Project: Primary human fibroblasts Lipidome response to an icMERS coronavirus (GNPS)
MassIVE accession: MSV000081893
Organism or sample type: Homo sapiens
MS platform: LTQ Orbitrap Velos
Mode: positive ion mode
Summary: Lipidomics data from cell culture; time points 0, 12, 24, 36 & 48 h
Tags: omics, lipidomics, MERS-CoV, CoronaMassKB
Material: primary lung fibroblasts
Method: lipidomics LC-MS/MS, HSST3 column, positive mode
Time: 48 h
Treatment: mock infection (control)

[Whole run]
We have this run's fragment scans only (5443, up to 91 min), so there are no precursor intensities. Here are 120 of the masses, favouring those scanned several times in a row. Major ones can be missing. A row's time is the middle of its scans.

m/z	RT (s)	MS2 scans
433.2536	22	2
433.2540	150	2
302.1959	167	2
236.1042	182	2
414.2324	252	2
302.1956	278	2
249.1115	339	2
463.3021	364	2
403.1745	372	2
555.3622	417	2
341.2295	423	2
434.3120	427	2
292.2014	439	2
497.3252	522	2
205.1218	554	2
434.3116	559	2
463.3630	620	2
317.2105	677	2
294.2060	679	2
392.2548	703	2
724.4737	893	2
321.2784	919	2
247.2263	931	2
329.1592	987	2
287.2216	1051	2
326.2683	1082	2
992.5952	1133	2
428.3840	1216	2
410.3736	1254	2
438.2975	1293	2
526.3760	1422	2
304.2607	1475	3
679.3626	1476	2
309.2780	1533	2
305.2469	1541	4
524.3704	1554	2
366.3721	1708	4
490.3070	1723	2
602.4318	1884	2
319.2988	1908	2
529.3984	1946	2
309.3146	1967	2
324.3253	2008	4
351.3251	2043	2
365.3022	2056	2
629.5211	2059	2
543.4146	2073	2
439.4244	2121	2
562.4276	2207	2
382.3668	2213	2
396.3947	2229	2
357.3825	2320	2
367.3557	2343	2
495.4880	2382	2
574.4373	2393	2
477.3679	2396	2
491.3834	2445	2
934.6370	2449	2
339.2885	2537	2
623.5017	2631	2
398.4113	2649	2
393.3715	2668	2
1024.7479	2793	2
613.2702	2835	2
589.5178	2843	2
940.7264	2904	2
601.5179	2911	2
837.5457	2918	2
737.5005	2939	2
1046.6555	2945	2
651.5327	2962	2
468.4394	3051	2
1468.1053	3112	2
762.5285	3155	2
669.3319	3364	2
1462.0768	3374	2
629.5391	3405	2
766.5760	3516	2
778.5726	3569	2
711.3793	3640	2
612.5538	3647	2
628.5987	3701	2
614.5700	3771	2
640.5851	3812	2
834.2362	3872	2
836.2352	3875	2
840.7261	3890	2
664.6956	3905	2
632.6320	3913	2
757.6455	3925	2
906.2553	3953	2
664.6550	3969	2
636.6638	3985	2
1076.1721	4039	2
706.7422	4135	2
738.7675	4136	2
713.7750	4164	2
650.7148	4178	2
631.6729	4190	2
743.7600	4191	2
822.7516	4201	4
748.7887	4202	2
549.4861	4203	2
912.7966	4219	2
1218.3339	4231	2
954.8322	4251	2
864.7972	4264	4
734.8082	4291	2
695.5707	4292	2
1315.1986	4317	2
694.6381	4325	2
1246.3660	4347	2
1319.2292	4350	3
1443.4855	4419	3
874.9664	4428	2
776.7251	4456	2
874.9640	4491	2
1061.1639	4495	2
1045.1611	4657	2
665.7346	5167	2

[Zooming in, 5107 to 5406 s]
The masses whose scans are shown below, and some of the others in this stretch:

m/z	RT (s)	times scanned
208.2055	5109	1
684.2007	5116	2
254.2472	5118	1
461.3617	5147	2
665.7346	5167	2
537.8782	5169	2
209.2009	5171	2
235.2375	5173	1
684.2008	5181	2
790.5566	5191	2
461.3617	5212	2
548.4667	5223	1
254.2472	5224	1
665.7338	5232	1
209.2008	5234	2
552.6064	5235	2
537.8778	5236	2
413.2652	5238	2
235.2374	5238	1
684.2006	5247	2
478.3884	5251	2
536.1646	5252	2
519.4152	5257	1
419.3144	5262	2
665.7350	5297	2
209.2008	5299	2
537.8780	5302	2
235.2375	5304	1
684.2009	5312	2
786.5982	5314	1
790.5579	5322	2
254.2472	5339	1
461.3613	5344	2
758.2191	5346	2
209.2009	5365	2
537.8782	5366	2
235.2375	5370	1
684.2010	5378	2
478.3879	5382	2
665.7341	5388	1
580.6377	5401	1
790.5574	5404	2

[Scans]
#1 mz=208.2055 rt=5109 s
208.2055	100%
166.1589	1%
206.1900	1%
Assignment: The ion is C14H26N+.
Peaks:
- 208.2055 precursor
- 166.1589 C11H20N+ (C3H6 lost)

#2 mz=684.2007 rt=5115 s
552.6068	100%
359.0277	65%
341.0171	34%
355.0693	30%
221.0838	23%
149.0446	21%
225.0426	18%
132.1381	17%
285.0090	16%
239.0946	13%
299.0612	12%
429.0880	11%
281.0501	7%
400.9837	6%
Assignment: Likely siloxane background ion.

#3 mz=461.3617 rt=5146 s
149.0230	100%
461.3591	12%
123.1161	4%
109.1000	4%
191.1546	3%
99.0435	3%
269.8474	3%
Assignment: The ion is C29H49O4+.
Peaks:
- 461.3591 precursor
- 149.0230 C8H5O3+
- 123.1161 C9H15+
- 109.1000 C8H13+

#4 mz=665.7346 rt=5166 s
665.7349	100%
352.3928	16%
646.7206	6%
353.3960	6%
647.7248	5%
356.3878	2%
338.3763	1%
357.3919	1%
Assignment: Likely inorganic or metal-containing ion. A better scan would help confirm this.

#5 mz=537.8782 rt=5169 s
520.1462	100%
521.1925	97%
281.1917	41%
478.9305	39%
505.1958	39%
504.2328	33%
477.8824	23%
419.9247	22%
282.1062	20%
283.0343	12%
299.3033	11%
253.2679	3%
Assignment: Likely inorganic or metal-containing ion. A better scan would help confirm this.

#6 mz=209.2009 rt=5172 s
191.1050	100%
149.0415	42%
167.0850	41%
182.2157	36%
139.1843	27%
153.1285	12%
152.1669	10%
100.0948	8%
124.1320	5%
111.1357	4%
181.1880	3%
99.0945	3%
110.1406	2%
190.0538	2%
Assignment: The ion is C13H25N2+. A better scan would help confirm this. Some main peaks are unassigned, so the spectrum may be mixed.

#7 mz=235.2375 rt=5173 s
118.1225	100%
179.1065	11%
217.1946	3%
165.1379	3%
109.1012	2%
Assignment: The ion is C12H31N2O2+.
Peaks:
- 118.1225 C6H16NO+

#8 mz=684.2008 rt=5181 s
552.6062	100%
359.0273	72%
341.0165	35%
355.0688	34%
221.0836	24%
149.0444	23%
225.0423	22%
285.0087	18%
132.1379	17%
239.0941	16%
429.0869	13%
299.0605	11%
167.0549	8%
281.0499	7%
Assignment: Likely siloxane background ion.

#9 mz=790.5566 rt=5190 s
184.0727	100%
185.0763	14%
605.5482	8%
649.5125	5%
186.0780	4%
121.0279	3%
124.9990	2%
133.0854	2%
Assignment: C42H81NO10P+; most likely C42H80NO10P as [M+H]+. No structure assigned.
Peaks:
- 649.5125 C36H74O7P+
- 605.5482 C39H73O4+
- 184.0727 C5H15NO4P+

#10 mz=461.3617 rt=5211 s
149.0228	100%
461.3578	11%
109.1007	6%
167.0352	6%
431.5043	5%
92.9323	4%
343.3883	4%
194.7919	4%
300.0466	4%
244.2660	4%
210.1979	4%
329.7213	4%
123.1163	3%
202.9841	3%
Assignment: Tentative composition C29H49O4+. A better scan would help confirm this.
Chance of each structure for C29H48O4 [M+H]+:
- 14% 1-O-decyl 2-O-undecyl benzene-1,2-dicarboxylate, CCCCCCCCCCCOC(=O)c1ccccc1C(=O)OCCCCCCCCCC
- 6% 1-O-decyl 2-O-(9-methyldecyl) benzene-1,2-dicarboxylate, CCCCCCCCCCOC(=O)c1ccccc1C(=O)OCCCCCCCCC(C)C
- 4% 2-O-(8-methylnonyl) 1-O-undecyl benzene-1,2-dicarboxylate, CCCCCCCCCCCOC(=O)c1ccccc1C(=O)OCCCCCCCC(C)C
- 76% something else
Peaks:
- 461.3578 precursor
- 149.0228 C8H5O3+
- 109.1007 C8H13+

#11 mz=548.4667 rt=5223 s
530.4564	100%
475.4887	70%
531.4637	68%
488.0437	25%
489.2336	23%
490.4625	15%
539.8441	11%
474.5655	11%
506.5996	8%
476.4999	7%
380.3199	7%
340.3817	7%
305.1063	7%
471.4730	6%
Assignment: The ion is C34H62NO4+.
Peaks:
- 531.4637 C34H61NO3+•
- 530.4564 C34H60NO3+ (H2O lost)
- 490.4625 C32H60NO2+ (C2H2O2 lost)

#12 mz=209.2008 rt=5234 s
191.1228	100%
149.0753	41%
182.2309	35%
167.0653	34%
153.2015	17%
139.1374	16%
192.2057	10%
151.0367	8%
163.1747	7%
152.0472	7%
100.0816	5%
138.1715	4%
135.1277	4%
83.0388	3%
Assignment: The ion is C13H25N2+. A better scan would help confirm this. Some main peaks are unassigned, so the spectrum may be mixed.

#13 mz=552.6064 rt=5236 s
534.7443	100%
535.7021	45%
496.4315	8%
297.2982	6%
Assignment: Tentative composition C37H78NO+.

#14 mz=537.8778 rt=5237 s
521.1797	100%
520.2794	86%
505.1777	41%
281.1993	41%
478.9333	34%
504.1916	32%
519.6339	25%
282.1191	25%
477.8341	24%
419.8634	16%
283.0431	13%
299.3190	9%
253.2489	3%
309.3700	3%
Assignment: Likely inorganic or metal-containing ion. A better scan would help confirm this.

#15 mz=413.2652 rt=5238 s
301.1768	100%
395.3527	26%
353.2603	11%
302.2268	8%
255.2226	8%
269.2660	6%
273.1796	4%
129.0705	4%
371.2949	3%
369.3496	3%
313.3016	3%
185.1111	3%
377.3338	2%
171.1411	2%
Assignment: Tentative composition C24H38NaO4+.
Peaks:
- 301.1768 C17H26NaO3+

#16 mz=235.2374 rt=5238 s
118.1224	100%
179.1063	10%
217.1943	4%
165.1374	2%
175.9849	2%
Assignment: The ion is C12H31N2O2+.
Peaks:
- 118.1224 C6H16NO+

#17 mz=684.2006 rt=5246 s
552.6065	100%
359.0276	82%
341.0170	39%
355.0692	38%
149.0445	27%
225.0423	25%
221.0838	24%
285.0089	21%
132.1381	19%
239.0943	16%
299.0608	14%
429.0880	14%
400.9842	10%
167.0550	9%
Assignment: Likely siloxane background ion.

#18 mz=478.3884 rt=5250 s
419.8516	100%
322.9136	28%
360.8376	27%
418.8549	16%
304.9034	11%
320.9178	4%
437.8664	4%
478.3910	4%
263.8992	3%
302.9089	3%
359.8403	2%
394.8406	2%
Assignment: Tentative composition C29H52NO4+. A better scan would help confirm this. Some main peaks are unassigned, so the spectrum may be mixed.

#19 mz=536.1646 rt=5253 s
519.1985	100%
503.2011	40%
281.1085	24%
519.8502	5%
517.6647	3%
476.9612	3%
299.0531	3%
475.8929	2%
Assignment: Likely siloxane background ion. A better scan would help confirm this.

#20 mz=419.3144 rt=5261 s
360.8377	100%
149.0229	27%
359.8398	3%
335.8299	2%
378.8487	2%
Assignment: C26H43O4+; most likely C26H42O4 as [M+H]+. No structure assigned. Some main peaks are unassigned, so the spectrum may be mixed.

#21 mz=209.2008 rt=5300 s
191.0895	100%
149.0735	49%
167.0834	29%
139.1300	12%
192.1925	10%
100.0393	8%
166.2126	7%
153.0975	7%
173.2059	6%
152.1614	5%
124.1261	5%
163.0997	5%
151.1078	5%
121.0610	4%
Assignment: The ion is C13H25N2+. A better scan would help confirm this. Some main peaks are unassigned, so the spectrum may be mixed.

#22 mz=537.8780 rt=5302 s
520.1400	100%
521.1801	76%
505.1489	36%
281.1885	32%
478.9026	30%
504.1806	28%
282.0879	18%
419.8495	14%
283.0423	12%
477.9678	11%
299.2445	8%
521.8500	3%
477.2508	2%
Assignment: Likely inorganic or metal-containing ion. A better scan would help confirm this.

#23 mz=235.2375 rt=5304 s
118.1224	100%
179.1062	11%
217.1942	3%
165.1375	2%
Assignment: The ion is C12H31N2O2+.
Peaks:
- 118.1224 C6H16NO+

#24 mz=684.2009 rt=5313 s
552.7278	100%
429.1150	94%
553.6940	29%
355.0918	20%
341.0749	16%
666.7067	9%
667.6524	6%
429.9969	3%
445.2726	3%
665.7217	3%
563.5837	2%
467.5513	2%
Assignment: Likely siloxane background ion. A better scan would help confirm this.

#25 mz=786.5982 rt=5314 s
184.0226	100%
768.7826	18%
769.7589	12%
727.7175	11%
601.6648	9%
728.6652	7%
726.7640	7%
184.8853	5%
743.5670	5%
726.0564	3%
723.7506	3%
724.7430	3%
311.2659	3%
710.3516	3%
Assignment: Tentative composition C44H85NO8P+.
Peaks:
- 601.6648 C43H85+
- 184.0226 C7H6NO5+

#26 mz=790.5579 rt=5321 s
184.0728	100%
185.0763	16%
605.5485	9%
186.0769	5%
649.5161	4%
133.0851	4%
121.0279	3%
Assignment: C42H81NO10P+; most likely C42H80NO10P as [M+H]+. No structure assigned. Likely class: Glycerophospholipids.
Peaks:
- 605.5485 C39H73O4+
- 184.0728 C5H15NO4P+

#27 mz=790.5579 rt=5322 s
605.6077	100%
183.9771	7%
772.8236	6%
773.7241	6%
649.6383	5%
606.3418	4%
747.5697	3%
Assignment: C42H81NO10P+; most likely C42H80NO10P as [M+H]+. No structure assigned. Likely class: Glycerophospholipids. A better scan would help confirm this.

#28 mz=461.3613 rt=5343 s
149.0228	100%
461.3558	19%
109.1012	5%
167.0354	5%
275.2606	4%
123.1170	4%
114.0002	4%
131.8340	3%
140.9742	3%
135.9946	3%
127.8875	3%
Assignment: C29H49O4+; most likely C29H48O4 as [M+H]+. No structure assigned.
Chance of each structure for C29H48O4 [M+H]+:
- 25% 1-O-decyl 2-O-undecyl benzene-1,2-dicarboxylate, CCCCCCCCCCCOC(=O)c1ccccc1C(=O)OCCCCCCCCCC
- 4% CCCCCCCCCCCCCCOC(=O)c1ccccc1C(=O)OC(C(C)C)C(C)C
- 3% 2-O-heptan-2-yl 1-O-tetradecyl benzene-1,2-dicarboxylate, CCCCCCCCCCCCCCOC(=O)c1ccccc1C(=O)OC(C)CCCCC
- 3% 1-O-decyl 2-O-(9-methyldecyl) benzene-1,2-dicarboxylate, CCCCCCCCCCOC(=O)c1ccccc1C(=O)OCCCCCCCCC(C)C
- 65% something else
Peaks:
- 149.0228 C8H5O3+
- 123.1170 C9H15+
- 109.1012 C8H13+

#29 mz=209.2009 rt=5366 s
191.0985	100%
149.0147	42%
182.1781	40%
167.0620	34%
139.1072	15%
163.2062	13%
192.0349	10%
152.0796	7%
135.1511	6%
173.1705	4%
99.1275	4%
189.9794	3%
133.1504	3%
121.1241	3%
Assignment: The ion is C13H25N2+. A better scan would help confirm this. Some main peaks are unassigned, so the spectrum may be mixed.

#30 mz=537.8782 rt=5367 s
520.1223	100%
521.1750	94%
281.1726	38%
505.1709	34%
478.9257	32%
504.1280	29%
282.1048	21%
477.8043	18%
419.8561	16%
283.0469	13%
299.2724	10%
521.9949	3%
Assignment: Likely inorganic or metal-containing ion. A better scan would help confirm this.

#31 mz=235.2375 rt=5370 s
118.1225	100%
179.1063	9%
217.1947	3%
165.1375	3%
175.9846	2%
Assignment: The ion is C12H31N2O2+.
Peaks:
- 118.1225 C6H16NO+

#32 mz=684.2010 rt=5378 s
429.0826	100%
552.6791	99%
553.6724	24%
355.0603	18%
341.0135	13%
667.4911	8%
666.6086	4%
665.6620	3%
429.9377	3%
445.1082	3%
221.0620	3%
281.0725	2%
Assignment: Likely siloxane background ion. A better scan would help confirm this.

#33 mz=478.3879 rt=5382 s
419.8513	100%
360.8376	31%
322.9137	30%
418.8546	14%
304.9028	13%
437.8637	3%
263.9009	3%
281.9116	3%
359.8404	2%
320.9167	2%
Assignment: The ion is C29H52NO4+. A better scan would help confirm this. Some main peaks are unassigned, so the spectrum may be mixed.

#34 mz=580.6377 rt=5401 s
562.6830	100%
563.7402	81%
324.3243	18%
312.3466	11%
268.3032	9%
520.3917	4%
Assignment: Tentative composition C39H82NO+.

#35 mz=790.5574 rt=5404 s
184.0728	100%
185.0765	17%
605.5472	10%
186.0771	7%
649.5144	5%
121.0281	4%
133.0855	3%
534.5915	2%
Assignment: C42H81NO10P+; most likely C42H80NO10P as [M+H]+. No structure assigned.
Peaks:
- 649.5144 C36H74O7P+
- 605.5472 C39H73O4+
- 184.0728 C5H15NO4P+

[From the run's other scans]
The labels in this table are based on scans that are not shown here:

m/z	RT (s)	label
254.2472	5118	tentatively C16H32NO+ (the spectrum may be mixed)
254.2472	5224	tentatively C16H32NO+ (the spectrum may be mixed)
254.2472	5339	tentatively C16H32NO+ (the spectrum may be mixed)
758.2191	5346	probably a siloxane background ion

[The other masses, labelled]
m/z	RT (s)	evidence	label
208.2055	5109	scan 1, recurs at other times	C14H26N+ (perhaps background, or a peak's tail)
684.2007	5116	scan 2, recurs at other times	probably a siloxane background ion (perhaps background, or a peak's tail)
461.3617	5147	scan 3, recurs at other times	C29H49O4+ (perhaps background, or a peak's tail)
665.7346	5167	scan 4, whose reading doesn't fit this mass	unlabelled
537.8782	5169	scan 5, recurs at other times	probably an inorganic or metal-containing ion (perhaps background, or a peak's tail)
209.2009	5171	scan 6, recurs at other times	probably C13H25N2+ (the spectrum may be mixed) (perhaps background, or a peak's tail)
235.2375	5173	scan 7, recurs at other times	C12H31N2O2+ (perhaps background, or a peak's tail)
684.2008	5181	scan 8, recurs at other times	probably a siloxane background ion (perhaps background, or a peak's tail)
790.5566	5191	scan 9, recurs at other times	probably C42H80NO10P [M+H]+ (perhaps background, or a peak's tail)
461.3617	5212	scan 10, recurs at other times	tentatively C29H49O4+ (perhaps background, or a peak's tail)
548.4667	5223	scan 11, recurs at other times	C34H62NO4+ (perhaps background, or a peak's tail)
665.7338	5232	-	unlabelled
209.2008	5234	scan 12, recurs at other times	probably C13H25N2+ (the spectrum may be mixed) (perhaps background, or a peak's tail)
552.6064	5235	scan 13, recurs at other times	tentatively C37H78NO+ (perhaps background, or a peak's tail)
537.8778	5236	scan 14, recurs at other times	probably an inorganic or metal-containing ion (perhaps background, or a peak's tail)
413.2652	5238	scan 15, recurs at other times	tentatively C24H38NaO4+ (perhaps background, or a peak's tail)
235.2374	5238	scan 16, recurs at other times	C12H31N2O2+ (perhaps background, or a peak's tail)
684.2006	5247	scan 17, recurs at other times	probably a siloxane background ion (perhaps background, or a peak's tail)
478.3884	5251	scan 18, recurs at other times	tentatively C29H52NO4+ (the spectrum may be mixed) (perhaps background, or a peak's tail)
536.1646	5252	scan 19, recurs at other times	probably a siloxane background ion (perhaps background, or a peak's tail)
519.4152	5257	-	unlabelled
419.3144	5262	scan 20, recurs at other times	probably C26H42O4 [M+H]+ (the spectrum may be mixed) (perhaps background, or a peak's tail)
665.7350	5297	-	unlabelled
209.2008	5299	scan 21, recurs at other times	probably C13H25N2+ (the spectrum may be mixed) (perhaps background, or a peak's tail)
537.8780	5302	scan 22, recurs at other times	probably an inorganic or metal-containing ion (perhaps background, or a peak's tail)
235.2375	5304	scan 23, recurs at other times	C12H31N2O2+ (perhaps background, or a peak's tail)
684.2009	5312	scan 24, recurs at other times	probably a siloxane background ion (perhaps background, or a peak's tail)
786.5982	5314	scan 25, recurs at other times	tentatively C44H85NO8P+ (perhaps background, or a peak's tail)
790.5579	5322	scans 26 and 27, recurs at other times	probably C42H80NO10P [M+H]+ (perhaps background, or a peak's tail)
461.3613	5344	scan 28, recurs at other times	probably C29H48O4 [M+H]+ (perhaps background, or a peak's tail)
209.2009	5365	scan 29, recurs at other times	probably C13H25N2+ (the spectrum may be mixed) (perhaps background, or a peak's tail)
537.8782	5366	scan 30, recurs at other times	probably an inorganic or metal-containing ion (perhaps background, or a peak's tail)
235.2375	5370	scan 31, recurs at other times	C12H31N2O2+ (perhaps background, or a peak's tail)
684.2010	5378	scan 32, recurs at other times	probably a siloxane background ion (perhaps background, or a peak's tail)
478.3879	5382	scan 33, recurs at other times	probably C29H52NO4+ (the spectrum may be mixed) (perhaps background, or a peak's tail)
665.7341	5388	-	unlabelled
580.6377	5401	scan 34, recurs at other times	tentatively C39H82NO+ (perhaps background, or a peak's tail)
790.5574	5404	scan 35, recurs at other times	probably C42H80NO10P [M+H]+ (perhaps background, or a peak's tail)